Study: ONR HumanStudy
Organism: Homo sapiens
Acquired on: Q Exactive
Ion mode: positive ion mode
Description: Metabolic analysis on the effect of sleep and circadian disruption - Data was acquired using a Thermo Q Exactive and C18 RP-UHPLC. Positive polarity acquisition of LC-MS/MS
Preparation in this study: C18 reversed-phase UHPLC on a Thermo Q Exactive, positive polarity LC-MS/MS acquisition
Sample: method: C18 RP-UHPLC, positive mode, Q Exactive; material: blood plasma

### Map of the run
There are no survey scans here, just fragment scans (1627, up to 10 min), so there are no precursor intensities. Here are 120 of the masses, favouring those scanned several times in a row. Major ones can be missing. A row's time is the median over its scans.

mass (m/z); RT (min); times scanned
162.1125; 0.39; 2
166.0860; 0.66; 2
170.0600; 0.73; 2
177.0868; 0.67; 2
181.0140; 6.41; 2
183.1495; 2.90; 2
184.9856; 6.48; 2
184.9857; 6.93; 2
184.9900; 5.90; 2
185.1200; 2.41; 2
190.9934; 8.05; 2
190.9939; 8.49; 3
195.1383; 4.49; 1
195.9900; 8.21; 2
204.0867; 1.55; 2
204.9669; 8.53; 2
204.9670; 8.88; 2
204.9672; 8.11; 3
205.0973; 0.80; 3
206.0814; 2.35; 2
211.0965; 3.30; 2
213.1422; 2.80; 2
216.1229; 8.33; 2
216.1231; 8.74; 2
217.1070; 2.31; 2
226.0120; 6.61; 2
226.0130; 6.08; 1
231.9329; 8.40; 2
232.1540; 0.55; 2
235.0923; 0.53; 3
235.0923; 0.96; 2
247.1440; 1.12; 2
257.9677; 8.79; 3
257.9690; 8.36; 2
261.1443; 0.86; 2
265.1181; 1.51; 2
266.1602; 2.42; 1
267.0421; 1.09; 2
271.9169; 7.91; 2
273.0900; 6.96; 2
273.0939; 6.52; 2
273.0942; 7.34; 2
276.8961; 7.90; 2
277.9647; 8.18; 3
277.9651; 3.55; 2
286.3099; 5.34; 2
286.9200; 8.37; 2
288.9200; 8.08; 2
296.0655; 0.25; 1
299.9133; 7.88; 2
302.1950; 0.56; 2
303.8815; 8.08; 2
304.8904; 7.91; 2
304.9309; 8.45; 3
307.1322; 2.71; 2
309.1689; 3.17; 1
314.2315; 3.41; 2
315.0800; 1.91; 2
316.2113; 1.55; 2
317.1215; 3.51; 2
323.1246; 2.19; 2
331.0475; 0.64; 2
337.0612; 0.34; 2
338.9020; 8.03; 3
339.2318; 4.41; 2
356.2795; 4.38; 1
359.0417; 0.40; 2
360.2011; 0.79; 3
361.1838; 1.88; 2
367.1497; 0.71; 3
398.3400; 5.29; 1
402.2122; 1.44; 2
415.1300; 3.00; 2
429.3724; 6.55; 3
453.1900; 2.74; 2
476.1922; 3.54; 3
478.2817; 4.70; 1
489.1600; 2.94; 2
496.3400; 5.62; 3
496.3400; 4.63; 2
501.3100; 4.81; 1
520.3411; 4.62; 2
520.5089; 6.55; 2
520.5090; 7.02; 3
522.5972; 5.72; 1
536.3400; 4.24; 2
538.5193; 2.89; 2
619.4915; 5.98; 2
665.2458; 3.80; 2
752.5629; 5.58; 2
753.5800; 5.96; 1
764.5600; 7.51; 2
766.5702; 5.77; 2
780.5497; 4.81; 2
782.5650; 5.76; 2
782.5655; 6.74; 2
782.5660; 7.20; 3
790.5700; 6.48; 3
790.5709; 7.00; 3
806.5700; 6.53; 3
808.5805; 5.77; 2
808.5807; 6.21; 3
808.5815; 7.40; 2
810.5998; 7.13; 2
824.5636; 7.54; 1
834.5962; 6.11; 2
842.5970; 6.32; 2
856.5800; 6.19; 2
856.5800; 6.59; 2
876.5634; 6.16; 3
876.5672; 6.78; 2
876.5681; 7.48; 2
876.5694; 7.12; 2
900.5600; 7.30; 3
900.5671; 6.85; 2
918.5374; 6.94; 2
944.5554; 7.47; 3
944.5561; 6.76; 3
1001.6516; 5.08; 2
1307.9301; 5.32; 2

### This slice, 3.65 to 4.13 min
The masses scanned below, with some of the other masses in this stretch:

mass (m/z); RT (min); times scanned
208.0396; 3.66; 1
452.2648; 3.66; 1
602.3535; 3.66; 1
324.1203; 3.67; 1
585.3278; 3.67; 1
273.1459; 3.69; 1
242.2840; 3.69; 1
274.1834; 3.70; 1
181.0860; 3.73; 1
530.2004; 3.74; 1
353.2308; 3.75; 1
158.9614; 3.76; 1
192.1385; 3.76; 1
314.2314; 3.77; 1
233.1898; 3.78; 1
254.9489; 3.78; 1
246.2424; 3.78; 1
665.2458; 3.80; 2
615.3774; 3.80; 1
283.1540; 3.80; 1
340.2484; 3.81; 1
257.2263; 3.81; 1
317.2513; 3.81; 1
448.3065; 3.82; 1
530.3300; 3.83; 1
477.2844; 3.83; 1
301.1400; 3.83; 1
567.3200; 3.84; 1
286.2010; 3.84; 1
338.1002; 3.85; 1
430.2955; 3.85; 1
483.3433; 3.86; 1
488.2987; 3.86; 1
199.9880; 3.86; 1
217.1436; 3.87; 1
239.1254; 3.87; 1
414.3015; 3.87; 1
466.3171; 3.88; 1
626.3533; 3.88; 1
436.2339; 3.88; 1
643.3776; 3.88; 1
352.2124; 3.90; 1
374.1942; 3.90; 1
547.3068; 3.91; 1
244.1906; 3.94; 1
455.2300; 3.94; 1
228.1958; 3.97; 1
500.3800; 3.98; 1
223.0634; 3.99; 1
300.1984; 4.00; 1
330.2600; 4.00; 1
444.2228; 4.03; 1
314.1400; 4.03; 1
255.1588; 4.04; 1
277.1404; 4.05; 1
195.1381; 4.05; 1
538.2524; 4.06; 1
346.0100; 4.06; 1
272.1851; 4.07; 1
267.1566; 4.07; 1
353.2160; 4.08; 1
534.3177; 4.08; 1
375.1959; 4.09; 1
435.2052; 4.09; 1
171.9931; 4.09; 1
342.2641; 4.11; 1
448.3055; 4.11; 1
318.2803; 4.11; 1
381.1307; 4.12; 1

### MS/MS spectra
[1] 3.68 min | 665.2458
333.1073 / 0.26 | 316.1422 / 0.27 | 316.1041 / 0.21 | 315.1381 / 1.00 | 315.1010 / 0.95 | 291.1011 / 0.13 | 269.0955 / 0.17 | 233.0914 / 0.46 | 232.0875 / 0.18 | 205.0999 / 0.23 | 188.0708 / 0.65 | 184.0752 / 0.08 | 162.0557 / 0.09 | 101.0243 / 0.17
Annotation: Tentative composition C30H42NaO15+. Another ion of the same compound would help confirm this. Confidence 0.53.
Fragment ions: m/z 232.0875 C17H12O+•; m/z 269.0955 C20H13O+; m/z 291.1011 C19H15O3+; m/z 315.1010 C21H15O3+; m/z 315.1381 C22H19O2+

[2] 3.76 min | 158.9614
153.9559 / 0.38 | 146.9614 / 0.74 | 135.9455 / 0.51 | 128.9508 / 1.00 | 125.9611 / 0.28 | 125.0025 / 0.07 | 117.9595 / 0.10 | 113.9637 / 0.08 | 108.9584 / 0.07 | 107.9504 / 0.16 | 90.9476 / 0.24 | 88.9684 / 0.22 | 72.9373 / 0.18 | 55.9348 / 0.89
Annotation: Reads as salt cluster ion. Confidence 0.80.

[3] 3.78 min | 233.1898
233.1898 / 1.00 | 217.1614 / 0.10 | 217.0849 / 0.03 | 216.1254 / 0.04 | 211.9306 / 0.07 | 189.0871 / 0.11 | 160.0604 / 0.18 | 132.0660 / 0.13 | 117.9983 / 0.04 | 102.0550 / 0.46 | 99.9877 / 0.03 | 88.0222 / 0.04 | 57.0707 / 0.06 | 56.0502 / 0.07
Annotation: Small ions: 57.0707 C4H9+. No confident formula. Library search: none.

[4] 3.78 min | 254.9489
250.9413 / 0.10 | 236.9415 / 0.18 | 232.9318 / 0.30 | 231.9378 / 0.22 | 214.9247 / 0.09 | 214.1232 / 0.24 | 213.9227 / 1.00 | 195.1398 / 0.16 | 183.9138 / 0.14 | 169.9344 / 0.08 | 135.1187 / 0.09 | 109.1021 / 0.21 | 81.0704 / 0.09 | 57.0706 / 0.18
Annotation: Reads as inorganic or metal-containing ion. Confidence 0.80.

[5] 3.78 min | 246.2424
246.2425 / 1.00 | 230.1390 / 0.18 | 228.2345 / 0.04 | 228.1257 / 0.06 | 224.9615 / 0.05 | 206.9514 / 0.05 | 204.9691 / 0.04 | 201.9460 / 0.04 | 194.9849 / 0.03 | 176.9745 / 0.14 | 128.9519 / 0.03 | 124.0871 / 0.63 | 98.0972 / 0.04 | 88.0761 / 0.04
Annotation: Tentative composition C14H32NO2+. A better scan would help confirm this.

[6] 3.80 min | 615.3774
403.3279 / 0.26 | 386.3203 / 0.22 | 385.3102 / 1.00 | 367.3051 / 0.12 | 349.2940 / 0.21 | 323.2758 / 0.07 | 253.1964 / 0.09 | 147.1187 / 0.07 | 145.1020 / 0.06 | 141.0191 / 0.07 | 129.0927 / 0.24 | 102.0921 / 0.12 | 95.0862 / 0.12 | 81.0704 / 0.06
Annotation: C32H55O11+; most likely C32H54O11 as [M+H]+. No structure assigned. Confidence 0.81. Class: Steroids and steroid derivatives. A better scan would help confirm this.
Fragment ions: m/z 81.0704 C6H9+; m/z 95.0862 C7H11+; m/z 141.0191 C6H5O4+; m/z 145.1020 C11H13+; m/z 253.1964 C19H25+; m/z 349.2940 C19H41O5+; m/z 385.3102 C26H41O2+

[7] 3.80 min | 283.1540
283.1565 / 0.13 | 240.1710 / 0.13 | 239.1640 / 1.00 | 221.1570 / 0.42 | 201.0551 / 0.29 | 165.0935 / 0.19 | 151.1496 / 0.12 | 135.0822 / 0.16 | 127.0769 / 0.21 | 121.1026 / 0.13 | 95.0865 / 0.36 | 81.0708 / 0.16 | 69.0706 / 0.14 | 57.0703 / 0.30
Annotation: Tentative composition C15H23O5+. Confidence 0.87.
Fragment ions: m/z 57.0703 C4H9+; m/z 69.0706 C5H9+; m/z 81.0708 C6H9+; m/z 95.0865 C7H11+; m/z 239.1640 C14H23O3+ (CO2 lost); m/z 283.1565 C15H23O5+ precursor

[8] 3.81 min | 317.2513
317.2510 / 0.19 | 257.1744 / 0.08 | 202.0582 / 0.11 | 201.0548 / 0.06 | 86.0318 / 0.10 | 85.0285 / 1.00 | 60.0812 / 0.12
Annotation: Composition C17H34NO4+; not identified further. Confidence 0.91. Class: Fatty Acyls. What was isolated is the M+1 isotope of that ion.

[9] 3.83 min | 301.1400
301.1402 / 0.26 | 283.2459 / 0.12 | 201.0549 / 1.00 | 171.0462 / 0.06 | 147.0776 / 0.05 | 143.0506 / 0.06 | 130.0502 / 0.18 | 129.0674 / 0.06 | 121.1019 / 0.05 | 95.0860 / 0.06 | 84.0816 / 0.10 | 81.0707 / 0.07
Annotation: Tentative composition C13H21N2O6+. The call may need more than this one scan. Confidence 0.67.
Fragment ions: m/z 81.0707 C6H9+; m/z 84.0816 C5H10N+; m/z 95.0860 C7H11+; m/z 121.1019 C9H13+; m/z 130.0502 C5H8NO3+; m/z 201.0549 C12H9O3+; m/z 301.1402 C13H21N2O6+ precursor

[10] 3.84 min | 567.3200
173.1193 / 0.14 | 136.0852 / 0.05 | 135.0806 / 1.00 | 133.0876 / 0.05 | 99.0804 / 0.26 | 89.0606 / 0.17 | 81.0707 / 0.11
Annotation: Small ions: 135.0806 C9H11O+, 89.0606 C4H9O2+, 81.0707 C6H9+. Possible markers: 89.0606 (polyethylene glycol unit). No confident formula. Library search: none.

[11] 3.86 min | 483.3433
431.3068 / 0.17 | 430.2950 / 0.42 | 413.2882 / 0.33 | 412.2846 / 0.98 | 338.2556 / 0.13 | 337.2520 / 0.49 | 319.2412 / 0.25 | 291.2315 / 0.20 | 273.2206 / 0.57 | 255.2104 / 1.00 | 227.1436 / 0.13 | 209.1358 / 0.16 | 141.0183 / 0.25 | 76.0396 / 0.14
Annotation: Tentative composition C26H47N2O6+. Confidence 0.58.
Fragment ions: m/z 76.0396 C2H6NO2+; m/z 141.0183 C6H5O4+; m/z 227.1436 C16H19O+; m/z 255.2104 C19H27+; m/z 273.2206 C19H29O+; m/z 291.2315 C19H31O2+; m/z 319.2412 C24H31+; m/z 337.2520 C24H33O+; m/z 412.2846 C26H38NO3+; m/z 430.2950 C26H40NO4+ (2 H2O + NH3 lost)

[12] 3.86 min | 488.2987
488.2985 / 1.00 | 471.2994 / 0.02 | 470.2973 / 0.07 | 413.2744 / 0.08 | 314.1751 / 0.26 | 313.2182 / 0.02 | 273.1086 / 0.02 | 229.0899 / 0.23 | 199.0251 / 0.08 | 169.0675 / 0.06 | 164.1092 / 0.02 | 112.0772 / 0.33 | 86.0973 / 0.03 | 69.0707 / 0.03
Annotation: Tentative composition C26H43NNaO6+. A better scan would help confirm this.

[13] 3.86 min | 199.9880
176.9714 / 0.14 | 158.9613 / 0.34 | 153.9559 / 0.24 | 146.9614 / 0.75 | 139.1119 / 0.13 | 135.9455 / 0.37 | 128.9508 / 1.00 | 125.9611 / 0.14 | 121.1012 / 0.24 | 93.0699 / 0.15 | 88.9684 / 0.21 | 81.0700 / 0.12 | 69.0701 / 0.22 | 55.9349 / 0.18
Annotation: Reads as inorganic or metal-containing ion. Confidence 0.80.

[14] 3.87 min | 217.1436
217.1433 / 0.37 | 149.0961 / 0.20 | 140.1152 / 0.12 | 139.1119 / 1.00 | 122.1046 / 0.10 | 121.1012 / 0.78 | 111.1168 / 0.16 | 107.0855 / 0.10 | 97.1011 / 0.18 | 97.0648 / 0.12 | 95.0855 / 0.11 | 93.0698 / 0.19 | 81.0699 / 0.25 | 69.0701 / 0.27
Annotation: 10-Methoxy-10-oxodecanoic acid, C11H20O4, [M+H]+, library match (level 2). SMILES COC(=O)CCCCCCCCC(=O)O. Class: Organic acids and derivatives / Hydroxy acids and derivatives.
Fragment ions: m/z 69.0701 C5H9+; m/z 81.0699 C6H9+; m/z 93.0698 C7H9+; m/z 95.0855 C7H11+; m/z 97.0648 C6H9O+; m/z 97.1011 C7H13+; m/z 107.0855 C8H11+; m/z 111.1168 C8H15+; m/z 121.1012 C9H13+; m/z 139.1119 C9H15O+ (C2H6O3 lost); m/z 149.0961 C10H13O+; m/z 217.1433 C11H21O4+ precursor

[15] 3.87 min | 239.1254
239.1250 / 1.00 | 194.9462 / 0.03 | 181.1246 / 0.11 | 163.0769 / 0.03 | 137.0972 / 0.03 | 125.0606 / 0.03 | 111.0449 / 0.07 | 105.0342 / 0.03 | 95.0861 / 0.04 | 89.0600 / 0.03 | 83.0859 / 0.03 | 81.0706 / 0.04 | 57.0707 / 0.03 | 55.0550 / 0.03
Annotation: Elutes with scan 14, and the two masses fit one molecule, C11H20O4, as [M+H]+ there and [M+Na]+ here. That would make the ion C11H20NaO4+.

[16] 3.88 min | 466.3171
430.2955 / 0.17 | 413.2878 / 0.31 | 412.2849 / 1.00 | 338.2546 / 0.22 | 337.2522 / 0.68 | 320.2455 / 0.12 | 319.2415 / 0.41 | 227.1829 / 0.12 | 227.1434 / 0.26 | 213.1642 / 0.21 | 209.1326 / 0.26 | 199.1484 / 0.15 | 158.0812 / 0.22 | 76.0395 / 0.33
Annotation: [M+H]+ of glycocholic acid (C26H43NO6); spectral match. CC(CCC(=O)NCC(=O)O)C1CCC2C3C(O)CC4CC(O)CCC4(C)C3CC(O)C12C.
Fragment ions: m/z 76.0395 C2H6NO2+; m/z 158.0812 C7H12NO3+ (piece *C(C)CCC(=O)NCC(=O)O); m/z 199.1484 C15H19+; m/z 209.1326 C16H17+; m/z 213.1642 C16H21+; m/z 227.1434 C16H19O+; m/z 319.2415 C24H31+; m/z 337.2522 C24H33O+; m/z 412.2849 C26H38NO3+ (3 H2O lost); m/z 430.2955 C26H40NO4+ (2 H2O lost)

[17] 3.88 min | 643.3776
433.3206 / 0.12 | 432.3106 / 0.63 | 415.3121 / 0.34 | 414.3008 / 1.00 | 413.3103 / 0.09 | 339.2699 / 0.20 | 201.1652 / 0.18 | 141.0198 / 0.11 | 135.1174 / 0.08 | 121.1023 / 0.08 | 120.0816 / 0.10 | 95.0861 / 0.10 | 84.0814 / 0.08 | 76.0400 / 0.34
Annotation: Tentative composition C32H55N2O11+. Confidence 0.54.
Fragment ions: m/z 76.0400 C2H6NO2+; m/z 84.0814 C5H10N+; m/z 95.0861 C7H11+; m/z 120.0816 C8H10N+; m/z 135.1174 C10H15+; m/z 339.2699 C24H35O+; m/z 414.3008 C26H40NO3+; m/z 415.3121 C29H39N2+; m/z 432.3106 C26H42NO4+; m/z 433.3206 C29H41N2O+
Ranked candidates for C32H51NO11 [M+NH4]+: 0.20 Glycochenodeoxycholic acid 3-glucuronide, CC(CCC(=O)NCC(=O)O)C1CCC2C3C(O)CC4CC(OC5OC(C(=O)O)C(O)C(O)C5O)CCC4(C)C3CCC12C; 0.80 none of these

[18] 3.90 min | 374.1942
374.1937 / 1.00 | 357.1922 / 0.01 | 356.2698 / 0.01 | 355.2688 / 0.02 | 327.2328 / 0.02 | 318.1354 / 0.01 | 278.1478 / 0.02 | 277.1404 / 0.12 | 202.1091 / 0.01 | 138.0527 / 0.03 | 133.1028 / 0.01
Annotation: C19H29NNaO5+; most likely C19H29NO5 as [M+Na]+. No structure assigned. Confidence 0.93. Class: Carboxylic acids and derivatives.
Fragment ions: m/z 138.0527 C5H9NNaO2+; m/z 277.1404 C14H22NaO4+ (C5H7NO lost); m/z 374.1937 C19H29NNaO5+ precursor

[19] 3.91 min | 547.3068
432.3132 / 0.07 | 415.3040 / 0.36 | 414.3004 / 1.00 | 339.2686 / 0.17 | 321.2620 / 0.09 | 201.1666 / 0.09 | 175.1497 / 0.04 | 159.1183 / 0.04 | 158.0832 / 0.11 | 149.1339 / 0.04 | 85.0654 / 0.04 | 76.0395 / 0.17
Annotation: Composition C26H47N2O8S+; not identified further.

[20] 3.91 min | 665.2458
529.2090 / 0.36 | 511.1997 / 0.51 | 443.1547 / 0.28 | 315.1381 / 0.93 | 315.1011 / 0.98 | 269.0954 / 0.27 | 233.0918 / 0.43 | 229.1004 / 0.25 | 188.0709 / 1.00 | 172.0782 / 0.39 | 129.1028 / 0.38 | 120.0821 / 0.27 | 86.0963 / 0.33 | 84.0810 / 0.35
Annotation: Small ions: 129.1028 C6H13N2O+, 86.0963 C5H12N+, 84.0810 C5H10N+. Possible markers: 84.0810 (lysine or pipecolate immonium). No confident formula. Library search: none.

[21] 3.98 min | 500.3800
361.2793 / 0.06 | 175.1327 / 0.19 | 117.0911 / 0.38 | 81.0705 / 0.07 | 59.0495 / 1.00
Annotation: Likely PPG (8), CC(O)COC(C)COC(C)COC(C)COC(C)COC(C)COC(C)COC(C)CO (C24H50O9, [M+NH4]+). Confidence 0.71. Class: Organooxygen compounds.
Fragment ions: m/z 59.0495 C3H7O+; m/z 81.0705 C6H9+; m/z 117.0911 C6H13O2+; m/z 175.1327 C9H19O3+
Ranked candidates for C24H50O9 [M+NH4]+: 0.71 PPG (8), CC(O)COC(C)COC(C)COC(C)COC(C)COC(C)COC(C)COC(C)CO; 0.06 CC(O)COC(C)COC(C)COC(C)COCC(C)OCC(C)OCC(C)OCC(C)O; 0.23 none of these

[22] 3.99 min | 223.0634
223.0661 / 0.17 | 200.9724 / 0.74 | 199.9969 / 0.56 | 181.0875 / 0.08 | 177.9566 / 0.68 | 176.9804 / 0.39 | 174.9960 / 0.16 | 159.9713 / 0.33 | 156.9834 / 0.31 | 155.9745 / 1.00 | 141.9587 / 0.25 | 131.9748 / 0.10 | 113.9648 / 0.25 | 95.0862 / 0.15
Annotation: Reads as inorganic or metal-containing ion. A better scan would help confirm this. Confidence 0.78.

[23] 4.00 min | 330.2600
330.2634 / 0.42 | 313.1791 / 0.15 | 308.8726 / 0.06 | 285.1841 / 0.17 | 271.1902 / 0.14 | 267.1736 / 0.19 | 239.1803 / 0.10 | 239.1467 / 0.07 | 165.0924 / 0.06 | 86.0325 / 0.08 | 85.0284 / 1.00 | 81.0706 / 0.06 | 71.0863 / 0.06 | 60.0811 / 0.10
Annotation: Small ions: 85.0284 C4H5O2+, 81.0706 C6H9+, 71.0863 C5H11+, 60.0811 C3H10N+. Possible markers: 85.0284 (the acylcarnitine marker). No confident formula. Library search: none.

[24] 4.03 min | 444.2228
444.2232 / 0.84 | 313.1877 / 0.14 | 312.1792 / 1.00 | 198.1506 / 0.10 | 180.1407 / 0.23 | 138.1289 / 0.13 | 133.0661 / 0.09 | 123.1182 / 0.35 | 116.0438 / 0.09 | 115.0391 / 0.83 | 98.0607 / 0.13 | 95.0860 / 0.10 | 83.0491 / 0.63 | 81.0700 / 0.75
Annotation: Losses from the precursor: C5H8O4 to 312.1792. Small ions: 115.0391 C5H7O3+, 98.0607 C5H8NO+, 95.0860 C7H11+, 81.0700 C6H9+. No confident formula. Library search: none.

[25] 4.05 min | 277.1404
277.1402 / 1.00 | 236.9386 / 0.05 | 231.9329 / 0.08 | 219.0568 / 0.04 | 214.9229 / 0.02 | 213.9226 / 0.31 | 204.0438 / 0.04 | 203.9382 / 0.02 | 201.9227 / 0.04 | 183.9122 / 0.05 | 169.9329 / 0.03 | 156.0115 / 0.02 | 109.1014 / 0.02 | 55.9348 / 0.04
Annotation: Tentative composition C14H22NaO4+. Another ion of the same compound would help confirm this.

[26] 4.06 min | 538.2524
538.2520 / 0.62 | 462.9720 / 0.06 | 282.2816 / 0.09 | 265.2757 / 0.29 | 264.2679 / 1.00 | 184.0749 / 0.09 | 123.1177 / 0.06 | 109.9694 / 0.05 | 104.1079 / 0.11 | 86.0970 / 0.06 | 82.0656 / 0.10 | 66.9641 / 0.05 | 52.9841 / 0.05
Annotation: Small ions: 123.1177 C9H15+, 104.1079 C5H14NO+, 86.0970 C5H12N+, 82.0656 C5H8N+. No confident formula. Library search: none.

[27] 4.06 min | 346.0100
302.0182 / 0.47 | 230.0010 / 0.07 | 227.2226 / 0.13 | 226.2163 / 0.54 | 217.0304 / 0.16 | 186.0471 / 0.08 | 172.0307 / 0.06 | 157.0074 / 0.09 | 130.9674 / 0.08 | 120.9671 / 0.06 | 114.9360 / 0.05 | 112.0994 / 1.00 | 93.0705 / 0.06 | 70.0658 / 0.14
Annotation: Small ions: 93.0705 C7H9+, 70.0658 C4H8N+. No confident formula. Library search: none.

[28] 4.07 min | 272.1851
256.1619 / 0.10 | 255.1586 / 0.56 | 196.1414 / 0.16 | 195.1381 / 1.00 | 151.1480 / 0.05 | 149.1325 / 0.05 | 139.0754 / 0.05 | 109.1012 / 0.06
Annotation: C14H26NO4+; most likely C14H22O4 as [M+NH4]+. No structure assigned. Confidence 0.99.
Fragment ions: m/z 109.1012 C8H13+; m/z 139.0754 C8H11O2+; m/z 149.1325 C11H17+; m/z 151.1480 C11H19+; m/z 195.1381 C12H19O2+ (C2H7NO2 lost); m/z 255.1586 C14H23O4+ (NH3 lost)
Ranked candidates for C14H22O4 [M+NH4]+: 0.17 CCC1(C(C)C)OC(=O)C(=C(C)OC(C)=O)C1C; 0.06 CC(C)(C)CC(C)(C)C1=CC(=O)OC1CC(=O)O; 0.05 CCC1(CC)OC(=O)C(=C(C)OC(C)=O)C1(C)C; 0.72 none of these

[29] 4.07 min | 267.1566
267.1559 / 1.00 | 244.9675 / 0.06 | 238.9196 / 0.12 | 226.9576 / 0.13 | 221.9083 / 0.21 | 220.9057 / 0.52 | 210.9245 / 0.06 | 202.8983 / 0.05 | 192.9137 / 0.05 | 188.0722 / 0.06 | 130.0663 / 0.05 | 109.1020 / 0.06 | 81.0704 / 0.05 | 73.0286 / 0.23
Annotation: Tentative composition C13H24NaO4+. Another ion of the same compound would help confirm this.

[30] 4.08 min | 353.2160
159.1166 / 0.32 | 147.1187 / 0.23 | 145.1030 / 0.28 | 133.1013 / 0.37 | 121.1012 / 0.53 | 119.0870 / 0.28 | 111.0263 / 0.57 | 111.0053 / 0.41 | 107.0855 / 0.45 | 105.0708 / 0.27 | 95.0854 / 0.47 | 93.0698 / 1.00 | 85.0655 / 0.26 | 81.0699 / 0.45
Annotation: Small ions: 159.1166 C12H15+, 133.1013 C10H13+, 121.1012 C9H13+, 107.0855 C8H11+, 95.0854 C7H11+, 93.0698 C7H9+, 85.0655 C5H9O+, 81.0699 C6H9+. No confident formula. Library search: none.

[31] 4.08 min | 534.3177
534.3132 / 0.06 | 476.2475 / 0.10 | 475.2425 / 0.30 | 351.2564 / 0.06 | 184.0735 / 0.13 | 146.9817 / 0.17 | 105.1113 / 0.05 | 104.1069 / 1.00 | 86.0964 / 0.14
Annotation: A weak lead: LPC 16:0;O, C24H50NO8P, [M+Na]+. Confidence 0.97.
Fragment ions: m/z 86.0964 C5H12N+; m/z 104.1069 C5H14NO+; m/z 146.9817 C2H5NaO4P+; m/z 475.2425 C21H41NaO8P+ (C3H9N lost); m/z 534.3132 C24H50NNaO8P+ precursor

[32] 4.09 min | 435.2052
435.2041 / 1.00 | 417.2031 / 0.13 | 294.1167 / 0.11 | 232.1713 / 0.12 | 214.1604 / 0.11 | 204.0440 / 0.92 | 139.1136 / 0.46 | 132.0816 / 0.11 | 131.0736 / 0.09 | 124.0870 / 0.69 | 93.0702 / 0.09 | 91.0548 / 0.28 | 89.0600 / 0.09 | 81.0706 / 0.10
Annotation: Small ions: 132.0816 C9H10N+, 93.0702 C7H9+, 91.0548 C7H7+, 89.0600 C4H9O2+, 81.0706 C6H9+. Possible markers: 91.0548 (benzyl or tropylium). No confident formula. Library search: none.

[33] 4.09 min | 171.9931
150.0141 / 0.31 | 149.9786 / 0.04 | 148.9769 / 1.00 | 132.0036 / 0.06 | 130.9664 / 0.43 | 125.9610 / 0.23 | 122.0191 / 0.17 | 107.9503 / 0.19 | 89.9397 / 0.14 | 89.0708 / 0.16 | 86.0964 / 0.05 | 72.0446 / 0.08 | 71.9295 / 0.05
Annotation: Reads as inorganic or metal-containing ion. Confidence 0.80.

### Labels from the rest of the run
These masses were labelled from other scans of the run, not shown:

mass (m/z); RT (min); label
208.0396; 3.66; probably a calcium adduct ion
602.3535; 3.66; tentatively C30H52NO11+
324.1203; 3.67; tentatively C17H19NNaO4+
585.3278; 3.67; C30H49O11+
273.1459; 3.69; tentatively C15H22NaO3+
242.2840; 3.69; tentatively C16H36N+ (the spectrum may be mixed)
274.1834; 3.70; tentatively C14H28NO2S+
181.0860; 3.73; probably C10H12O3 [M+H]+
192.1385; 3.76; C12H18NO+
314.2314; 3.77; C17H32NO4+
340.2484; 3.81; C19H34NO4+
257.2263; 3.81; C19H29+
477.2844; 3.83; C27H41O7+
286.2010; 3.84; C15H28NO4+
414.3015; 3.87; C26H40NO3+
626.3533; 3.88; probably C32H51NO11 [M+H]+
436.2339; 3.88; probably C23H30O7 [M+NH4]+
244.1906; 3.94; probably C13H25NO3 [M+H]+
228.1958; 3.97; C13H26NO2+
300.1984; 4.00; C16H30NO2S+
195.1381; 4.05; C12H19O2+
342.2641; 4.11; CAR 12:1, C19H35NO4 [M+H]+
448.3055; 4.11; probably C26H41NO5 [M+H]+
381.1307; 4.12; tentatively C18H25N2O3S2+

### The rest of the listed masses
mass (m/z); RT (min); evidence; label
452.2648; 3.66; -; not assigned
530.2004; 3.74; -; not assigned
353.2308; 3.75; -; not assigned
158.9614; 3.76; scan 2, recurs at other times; probably a salt cluster ion (perhaps background, or a peak's tail)
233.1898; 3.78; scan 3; not assigned
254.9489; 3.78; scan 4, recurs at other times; probably an inorganic or metal-containing ion (perhaps background, or a peak's tail)
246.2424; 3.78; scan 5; tentatively C14H32NO2+
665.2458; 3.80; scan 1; tentatively C30H42NaO15+
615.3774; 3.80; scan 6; probably C32H54O11 [M+H]+
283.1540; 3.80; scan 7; tentatively C15H23O5+
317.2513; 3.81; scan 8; perhaps an isotope peak of C17H34NO4+
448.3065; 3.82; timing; probably [M+H-H2O]+ of the molecule that gives 466.3171 (putatively glycocholic acid)
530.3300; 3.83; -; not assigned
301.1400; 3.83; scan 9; tentatively C13H21N2O6+
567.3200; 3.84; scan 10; not assigned
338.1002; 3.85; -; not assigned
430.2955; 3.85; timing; probably [M+H-2H2O]+ of the molecule that gives 466.3171 (putatively glycocholic acid)
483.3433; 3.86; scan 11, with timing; probably [M+NH4]+ of the molecule that gives 466.3171 (putatively glycocholic acid)
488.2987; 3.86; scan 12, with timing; probably [M+Na]+ of the molecule that gives 466.3171 (putatively glycocholic acid)
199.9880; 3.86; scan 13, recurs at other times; probably an inorganic or metal-containing ion (perhaps background, or a peak's tail)
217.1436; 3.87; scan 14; putatively 10-Methoxy-10-oxodecanoic acid, C11H20O4 [M+H]+, usually a lab contaminant
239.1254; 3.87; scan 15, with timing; probably [M+Na]+ of the molecule that gives 217.1436 (putatively 10-Methoxy-10-oxodecanoic acid), usually a lab contaminant
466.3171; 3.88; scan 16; putatively glycocholic acid, C26H43NO6 [M+H]+
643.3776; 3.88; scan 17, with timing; probably [M+NH4]+ of the molecule that gives 626.3533 (C32H51NO11)
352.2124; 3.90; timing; probably [M+H]+ of the molecule that gives 374.1942 (C19H29NO5)
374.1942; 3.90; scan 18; probably C19H29NO5 [M+Na]+
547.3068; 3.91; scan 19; probably C26H47N2O8S+
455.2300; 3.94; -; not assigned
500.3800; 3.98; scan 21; likely PPG (8), C24H50O9 [M+NH4]+, usually a lab contaminant
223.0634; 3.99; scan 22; probably an inorganic or metal-containing ion
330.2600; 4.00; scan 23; not assigned
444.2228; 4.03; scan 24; not assigned
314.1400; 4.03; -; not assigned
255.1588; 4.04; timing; probably [M+H]+ of the molecule that gives 272.1851 (C14H22O4)
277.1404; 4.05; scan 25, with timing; probably [M+Na]+ of the molecule that gives 272.1851 (C14H22O4)
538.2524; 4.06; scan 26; not assigned
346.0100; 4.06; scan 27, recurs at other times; not assigned (perhaps background, or a peak's tail)
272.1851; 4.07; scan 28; probably C14H22O4 [M+NH4]+
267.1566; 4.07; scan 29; tentatively C13H24NaO4+
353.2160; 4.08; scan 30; not assigned
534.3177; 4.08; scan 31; tentatively LPC 16:0;O, C24H50NO8P [M+Na]+
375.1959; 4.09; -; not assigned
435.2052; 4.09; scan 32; not assigned
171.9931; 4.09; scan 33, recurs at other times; probably an inorganic or metal-containing ion (perhaps background, or a peak's tail)
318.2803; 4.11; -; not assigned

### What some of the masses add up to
- At 3.87 min, 2 masses probably come from one molecule, putatively 10-Methoxy-10-oxodecanoic acid (C11H20O4), usually a lab contaminant: 217.1436 [M+H]+ and 239.1254 [M+Na]+.
- At 3.88 min, 5 masses probably come from one molecule, putatively glycocholic acid (C26H43NO6): 466.3171 [M+H]+, 488.2987 [M+Na]+, 483.3433 [M+NH4]+, 448.3065 [M+H-H2O]+ and 430.2955 [M+H-2H2O]+.
- At 3.88 min, 2 masses probably come from one molecule, C32H51NO11: 626.3533 [M+H]+ and 643.3776 [M+NH4]+.
- At 3.90 min, 2 masses probably come from one molecule, C19H29NO5: 374.1942 [M+Na]+ and 352.2124 [M+H]+.
- At 4.07 min, 3 masses probably come from one molecule, C14H22O4: 272.1851 [M+NH4]+, 255.1588 [M+H]+ and 277.1404 [M+Na]+.